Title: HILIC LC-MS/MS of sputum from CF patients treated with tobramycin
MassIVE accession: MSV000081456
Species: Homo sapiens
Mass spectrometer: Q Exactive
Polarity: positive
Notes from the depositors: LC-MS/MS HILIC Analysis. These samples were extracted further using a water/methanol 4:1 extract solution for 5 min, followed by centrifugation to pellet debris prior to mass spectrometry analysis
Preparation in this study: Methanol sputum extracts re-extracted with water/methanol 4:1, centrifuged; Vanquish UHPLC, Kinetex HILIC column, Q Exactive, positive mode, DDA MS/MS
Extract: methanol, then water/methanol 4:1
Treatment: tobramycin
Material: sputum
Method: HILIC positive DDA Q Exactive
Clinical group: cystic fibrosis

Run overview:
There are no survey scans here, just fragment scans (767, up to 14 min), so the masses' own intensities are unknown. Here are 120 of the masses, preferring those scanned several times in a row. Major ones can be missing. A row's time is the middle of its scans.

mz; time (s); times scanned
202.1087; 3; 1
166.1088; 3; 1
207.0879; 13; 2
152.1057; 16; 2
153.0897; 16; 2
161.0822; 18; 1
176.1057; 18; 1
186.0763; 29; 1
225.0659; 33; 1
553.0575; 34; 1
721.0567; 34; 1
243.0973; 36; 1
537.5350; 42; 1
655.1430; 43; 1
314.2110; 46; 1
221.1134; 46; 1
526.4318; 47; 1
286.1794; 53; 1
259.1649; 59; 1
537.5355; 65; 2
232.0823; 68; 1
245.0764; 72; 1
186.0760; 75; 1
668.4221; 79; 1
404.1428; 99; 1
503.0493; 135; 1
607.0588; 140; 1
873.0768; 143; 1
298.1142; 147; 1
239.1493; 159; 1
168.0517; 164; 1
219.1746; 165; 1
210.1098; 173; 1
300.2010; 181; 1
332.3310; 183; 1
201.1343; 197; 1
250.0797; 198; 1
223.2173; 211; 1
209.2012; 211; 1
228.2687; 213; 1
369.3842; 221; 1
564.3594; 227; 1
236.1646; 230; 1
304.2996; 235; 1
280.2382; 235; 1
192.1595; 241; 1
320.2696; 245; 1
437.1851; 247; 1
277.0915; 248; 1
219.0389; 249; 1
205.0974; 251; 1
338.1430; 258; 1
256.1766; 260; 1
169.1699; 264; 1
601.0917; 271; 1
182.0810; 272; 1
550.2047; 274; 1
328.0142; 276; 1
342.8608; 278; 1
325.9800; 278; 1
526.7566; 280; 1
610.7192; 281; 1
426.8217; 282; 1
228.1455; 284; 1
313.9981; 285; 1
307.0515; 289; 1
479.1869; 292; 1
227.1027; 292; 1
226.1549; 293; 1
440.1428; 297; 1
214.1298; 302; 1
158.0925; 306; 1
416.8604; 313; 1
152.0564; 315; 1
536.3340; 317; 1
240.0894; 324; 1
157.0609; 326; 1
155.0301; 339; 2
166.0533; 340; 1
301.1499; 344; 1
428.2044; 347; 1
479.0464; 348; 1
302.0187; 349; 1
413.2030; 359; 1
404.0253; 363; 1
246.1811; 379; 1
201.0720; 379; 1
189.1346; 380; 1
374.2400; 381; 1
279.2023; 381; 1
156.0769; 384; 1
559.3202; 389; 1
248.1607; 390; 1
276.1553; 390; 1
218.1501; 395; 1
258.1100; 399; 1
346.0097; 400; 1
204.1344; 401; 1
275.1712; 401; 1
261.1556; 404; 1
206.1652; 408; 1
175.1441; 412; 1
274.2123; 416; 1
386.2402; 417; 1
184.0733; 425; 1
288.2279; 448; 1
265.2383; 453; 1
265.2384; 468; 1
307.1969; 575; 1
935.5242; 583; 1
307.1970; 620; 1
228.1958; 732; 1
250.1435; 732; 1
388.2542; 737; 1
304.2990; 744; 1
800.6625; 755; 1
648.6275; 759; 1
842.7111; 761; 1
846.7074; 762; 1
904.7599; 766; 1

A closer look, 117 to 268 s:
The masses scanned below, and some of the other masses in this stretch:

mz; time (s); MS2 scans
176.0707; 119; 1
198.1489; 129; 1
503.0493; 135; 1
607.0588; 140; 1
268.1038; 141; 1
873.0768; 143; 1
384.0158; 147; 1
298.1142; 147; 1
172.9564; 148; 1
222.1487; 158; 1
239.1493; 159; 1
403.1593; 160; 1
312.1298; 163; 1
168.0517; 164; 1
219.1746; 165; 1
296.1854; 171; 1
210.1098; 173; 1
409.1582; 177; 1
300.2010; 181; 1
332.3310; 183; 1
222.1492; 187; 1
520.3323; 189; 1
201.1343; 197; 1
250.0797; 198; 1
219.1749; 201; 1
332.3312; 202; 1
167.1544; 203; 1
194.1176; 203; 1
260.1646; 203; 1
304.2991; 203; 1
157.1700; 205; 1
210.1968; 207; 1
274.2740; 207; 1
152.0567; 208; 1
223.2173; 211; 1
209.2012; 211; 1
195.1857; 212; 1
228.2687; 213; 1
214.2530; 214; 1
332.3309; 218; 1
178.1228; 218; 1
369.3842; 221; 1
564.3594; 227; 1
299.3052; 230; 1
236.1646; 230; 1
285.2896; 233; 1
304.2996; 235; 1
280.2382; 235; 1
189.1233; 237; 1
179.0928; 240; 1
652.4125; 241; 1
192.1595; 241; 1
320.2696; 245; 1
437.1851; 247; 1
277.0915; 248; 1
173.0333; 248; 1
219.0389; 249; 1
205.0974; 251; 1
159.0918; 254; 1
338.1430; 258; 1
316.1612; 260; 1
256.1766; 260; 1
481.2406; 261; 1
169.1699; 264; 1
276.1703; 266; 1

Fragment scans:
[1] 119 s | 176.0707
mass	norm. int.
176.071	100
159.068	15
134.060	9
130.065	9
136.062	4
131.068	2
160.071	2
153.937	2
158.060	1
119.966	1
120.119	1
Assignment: Likely formula C10H9NO2 ([M+H]+, ion C10H10NO2+). Estimated probability 0.94. Class: Quinolines and derivatives.
Possible structures for C10H9NO2 [M+H]+ (probability): 0.46 1-hydroxy-2-methylquinolin-4-one, Cc1cc(=O)c2ccccc2n1O | 0.54 something else

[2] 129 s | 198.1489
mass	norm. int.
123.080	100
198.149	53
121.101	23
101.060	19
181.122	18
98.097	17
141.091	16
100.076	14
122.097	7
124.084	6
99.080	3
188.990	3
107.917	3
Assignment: The ion is C11H20NO2+. Estimated probability 1.00.

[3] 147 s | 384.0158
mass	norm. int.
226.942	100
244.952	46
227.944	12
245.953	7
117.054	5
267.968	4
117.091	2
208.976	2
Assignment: Reads as inorganic or metal-containing ion. Estimated probability 0.80.

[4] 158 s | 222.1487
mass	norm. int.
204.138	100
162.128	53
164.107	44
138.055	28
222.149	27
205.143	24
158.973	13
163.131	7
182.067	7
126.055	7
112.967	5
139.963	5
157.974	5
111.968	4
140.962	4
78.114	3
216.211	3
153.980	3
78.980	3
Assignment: The ion is C13H20NO2+. Estimated probability 0.99.

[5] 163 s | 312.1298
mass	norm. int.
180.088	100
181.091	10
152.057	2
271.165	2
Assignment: Likely formula C12H17N5O5 ([M+H]+, ion C12H18N5O5+). Estimated probability 0.96. Class: Purine nucleosides.

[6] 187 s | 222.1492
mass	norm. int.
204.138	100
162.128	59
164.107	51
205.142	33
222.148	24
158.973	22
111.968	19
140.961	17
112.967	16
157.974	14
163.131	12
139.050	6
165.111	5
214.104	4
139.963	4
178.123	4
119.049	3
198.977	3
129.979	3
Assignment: Fragment formulas: 204.138 C13H18NO+, 164.107 C10H14NO+, 162.128 C11H16N+. The ion is C13H20NO2+. Estimated probability 0.99.

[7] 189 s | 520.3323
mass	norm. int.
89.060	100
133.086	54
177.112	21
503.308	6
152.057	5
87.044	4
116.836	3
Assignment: C22H46O12, seen as [M+NH4]+. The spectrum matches undecaethylene glycol, OCCOCCOCCOCCOCCOCCOCCOCCOCCOCCOCCO (MSI level 2). Belongs to Organic oxygen compounds > Organooxygen compounds.

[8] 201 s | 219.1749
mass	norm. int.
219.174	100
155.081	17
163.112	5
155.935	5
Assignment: Mass differences fit C4H8 to 163.112. Best ion formula, uncertain: C15H23O+. A better scan would help confirm this.

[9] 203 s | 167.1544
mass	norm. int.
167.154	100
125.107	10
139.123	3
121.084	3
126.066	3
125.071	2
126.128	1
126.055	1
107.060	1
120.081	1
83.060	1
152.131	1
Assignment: The ion is C10H19N2+. Estimated probability 0.99.

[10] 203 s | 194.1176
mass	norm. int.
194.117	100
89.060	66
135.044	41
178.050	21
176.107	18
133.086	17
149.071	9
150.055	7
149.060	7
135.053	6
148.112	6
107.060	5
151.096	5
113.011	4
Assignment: Peaks explained: 176.107 C11H14NO+, 135.044 C8H7O2+. The ion is C11H16NO2+. Estimated probability 0.99.

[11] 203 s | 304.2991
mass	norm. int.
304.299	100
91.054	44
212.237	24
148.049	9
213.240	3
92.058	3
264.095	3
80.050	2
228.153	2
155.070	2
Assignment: Benzododecinium, CCCCCCCCCCCC[N+](C)(C)Cc1ccccc1 or a close isomer (C21H38N, [M]+). Estimated probability 0.92. Class: Benzene and substituted derivatives.

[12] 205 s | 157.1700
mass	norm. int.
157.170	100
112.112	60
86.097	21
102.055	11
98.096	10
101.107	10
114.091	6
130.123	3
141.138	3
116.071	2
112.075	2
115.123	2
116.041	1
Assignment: The ion is C9H21N2+. Estimated probability 0.98.

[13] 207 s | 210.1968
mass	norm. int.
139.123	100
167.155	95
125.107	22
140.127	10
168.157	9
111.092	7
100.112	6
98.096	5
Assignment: Assigned ions: 167.155 C10H19N2+, 139.123 C8H15N2+, 125.107 C7H13N2+, 111.092 C6H11N2+, 100.112 C6H14N+, 98.096 C6H12N+. The ion is C12H24N3+. Estimated probability 0.93.

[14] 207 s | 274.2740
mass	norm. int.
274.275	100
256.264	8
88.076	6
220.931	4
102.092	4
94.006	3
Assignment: Likely formula C16H35NO2 ([M+H]+, ion C16H36NO2+). Estimated probability 0.96.
Possible structures (probability): 0.48 Lauryldiethanolamine, CCCCCCCCCCCCN(CCO)CCO as [M+H]+ | 0.08 Palmitic acid, CCCCCCCCCCCCCCCC(=O)O as [M+NH4]+ | 0.44 something else

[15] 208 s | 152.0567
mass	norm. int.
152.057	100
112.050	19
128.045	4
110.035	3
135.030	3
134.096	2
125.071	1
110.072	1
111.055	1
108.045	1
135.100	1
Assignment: The ion is C5H6N5O+. Estimated probability 1.00.

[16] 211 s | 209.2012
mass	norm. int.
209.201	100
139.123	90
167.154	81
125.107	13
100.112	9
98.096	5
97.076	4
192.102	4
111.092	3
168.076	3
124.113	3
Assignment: Assigned ions: 167.154 C10H19N2+, 139.123 C8H15N2+. The ion is C13H25N2+. Estimated probability 0.99.

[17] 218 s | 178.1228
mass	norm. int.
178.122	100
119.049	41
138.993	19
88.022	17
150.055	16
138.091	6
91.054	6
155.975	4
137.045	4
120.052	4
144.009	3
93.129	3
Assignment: Peaks explained: 138.091 C8H12NO+, 119.049 C8H7O+, 91.054 C7H7+. The ion is C11H16NO+. Estimated probability 0.99.
Possible structures for C11H16NO [M]+ (probability): 0.10 [(E)-2-(4-hydroxyphenyl)ethenyl]-trimethylazanium, C[N+](C)(C)C=Cc1ccc(O)cc1 | 0.04 trimethyl(phenacyl)azanium, C[N+](C)(C)CC(=O)c1ccccc1 | 0.86 something else

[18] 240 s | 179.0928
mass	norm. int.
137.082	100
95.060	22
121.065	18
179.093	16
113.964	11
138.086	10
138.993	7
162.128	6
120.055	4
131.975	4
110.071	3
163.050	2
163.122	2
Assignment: Mass differences fit C2H2O to 137.082. Likely formula C8H10N4O ([M+H]+, ion C8H11N4O+). Estimated probability 0.87.

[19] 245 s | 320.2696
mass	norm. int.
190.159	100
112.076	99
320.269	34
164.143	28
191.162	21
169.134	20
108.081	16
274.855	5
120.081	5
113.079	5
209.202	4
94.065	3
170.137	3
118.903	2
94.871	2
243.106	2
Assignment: Fragment formulas: 190.159 C13H20N+, 112.076 C6H10NO+. Formula only (level 4): C19H33N3O, [M+H]+.

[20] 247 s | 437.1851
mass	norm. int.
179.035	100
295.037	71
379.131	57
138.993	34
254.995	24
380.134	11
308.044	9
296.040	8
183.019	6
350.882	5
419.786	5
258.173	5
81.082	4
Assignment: Unknown.

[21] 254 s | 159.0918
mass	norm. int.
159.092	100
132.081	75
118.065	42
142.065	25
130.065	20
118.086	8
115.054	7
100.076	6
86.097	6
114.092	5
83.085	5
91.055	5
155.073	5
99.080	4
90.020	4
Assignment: The ion is C10H11N2+. Estimated probability 1.00.

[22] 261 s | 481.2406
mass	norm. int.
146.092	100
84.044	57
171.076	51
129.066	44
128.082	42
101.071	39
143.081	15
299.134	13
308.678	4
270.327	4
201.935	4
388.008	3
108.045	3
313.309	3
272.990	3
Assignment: Low-mass fragments fit 171.076 C7H11N2O3+, 146.092 C5H12N3O2+, 129.066 C5H9N2O2+, 128.082 C5H10N3O+, 84.044 C4H6NO+. Tentative formulas, best first: C21H33N6O7+ 0.12.

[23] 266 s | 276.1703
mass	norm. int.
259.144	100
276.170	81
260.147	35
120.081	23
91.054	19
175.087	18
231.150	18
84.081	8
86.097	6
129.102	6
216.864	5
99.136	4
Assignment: The ion is C15H22N3O2+. Estimated probability 1.00. Class: Carboxylic acids and derivatives.
Possible structures for C15H21N3O2 [M+H]+ (probability): 0.41 3-(4-aminobutyl)-6-benzylpiperazine-2,5-dione, NCCCCC1NC(=O)C(Cc2ccccc2)NC1=O | 0.59 something else

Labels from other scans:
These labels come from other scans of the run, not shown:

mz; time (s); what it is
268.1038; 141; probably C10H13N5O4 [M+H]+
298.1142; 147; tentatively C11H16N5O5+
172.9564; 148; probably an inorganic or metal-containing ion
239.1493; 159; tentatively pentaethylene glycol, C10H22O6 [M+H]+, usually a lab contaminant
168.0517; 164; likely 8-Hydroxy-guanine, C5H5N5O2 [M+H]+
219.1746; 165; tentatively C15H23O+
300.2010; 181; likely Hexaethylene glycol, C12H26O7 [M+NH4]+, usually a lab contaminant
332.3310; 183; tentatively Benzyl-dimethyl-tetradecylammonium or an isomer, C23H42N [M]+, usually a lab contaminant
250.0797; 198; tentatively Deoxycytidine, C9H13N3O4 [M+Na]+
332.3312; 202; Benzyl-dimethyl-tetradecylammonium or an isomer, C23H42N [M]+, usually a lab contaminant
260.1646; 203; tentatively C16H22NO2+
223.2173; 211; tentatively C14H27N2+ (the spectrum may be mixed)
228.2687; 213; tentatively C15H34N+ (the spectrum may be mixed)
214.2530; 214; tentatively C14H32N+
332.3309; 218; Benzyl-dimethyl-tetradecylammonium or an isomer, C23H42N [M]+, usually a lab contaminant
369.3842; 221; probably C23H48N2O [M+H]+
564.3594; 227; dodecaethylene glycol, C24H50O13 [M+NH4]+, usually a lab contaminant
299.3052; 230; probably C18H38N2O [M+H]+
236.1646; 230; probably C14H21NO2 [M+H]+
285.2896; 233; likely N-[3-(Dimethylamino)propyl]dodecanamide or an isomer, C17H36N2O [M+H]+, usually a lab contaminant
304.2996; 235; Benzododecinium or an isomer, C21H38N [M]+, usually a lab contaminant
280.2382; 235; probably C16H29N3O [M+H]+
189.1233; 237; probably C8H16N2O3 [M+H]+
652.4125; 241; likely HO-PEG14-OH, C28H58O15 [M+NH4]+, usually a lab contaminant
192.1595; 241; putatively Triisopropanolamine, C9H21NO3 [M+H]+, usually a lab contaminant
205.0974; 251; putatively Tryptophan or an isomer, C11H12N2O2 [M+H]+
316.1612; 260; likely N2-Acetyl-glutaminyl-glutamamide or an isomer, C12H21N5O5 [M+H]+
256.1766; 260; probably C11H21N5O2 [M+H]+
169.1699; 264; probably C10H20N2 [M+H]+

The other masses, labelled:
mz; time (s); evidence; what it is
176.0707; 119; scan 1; probably C10H9NO2 [M+H]+
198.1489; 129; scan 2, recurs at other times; C11H20NO2+ (perhaps background, or a peak's tail)
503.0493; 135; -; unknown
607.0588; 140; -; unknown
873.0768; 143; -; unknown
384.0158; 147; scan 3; probably an inorganic or metal-containing ion
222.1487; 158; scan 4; C13H20NO2+
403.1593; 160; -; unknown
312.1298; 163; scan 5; probably C12H17N5O5 [M+H]+
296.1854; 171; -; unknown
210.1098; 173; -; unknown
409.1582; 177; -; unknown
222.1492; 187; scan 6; C13H20NO2+
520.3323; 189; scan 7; putatively undecaethylene glycol, C22H46O12 [M+NH4]+, usually a lab contaminant
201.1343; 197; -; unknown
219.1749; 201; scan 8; tentatively C15H23O+
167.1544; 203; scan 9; C10H19N2+
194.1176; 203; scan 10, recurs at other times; C11H16NO2+ (perhaps background, or a peak's tail)
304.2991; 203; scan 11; Benzododecinium or an isomer, C21H38N [M]+, usually a lab contaminant
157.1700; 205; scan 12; C9H21N2+
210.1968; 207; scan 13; C12H24N3+
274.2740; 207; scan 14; probably C16H35NO2 [M+H]+
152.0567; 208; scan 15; C5H6N5O+
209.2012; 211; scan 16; C13H25N2+
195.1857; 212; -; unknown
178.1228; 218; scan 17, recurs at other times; C11H16NO+ (perhaps background, or a peak's tail)
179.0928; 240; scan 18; probably C8H10N4O [M+H]+
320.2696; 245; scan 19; probably C19H33N3O [M+H]+
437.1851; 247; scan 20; unknown
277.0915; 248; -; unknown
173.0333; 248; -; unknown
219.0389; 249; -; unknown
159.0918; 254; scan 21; C10H11N2+
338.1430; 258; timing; probably [M+Na]+ of the molecule that gives 316.1612 (likely N2-Acetyl-glutaminyl-glutamamide or an isomer)
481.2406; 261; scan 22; unknown
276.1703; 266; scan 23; C15H22N3O2+

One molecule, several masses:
- At 260 s, 2 masses probably come from one molecule, likely N2-Acetyl-glutaminyl-glutamamide or an isomer (C12H21N5O5): 316.1612 [M+H]+ and 338.1430 [M+Na]+.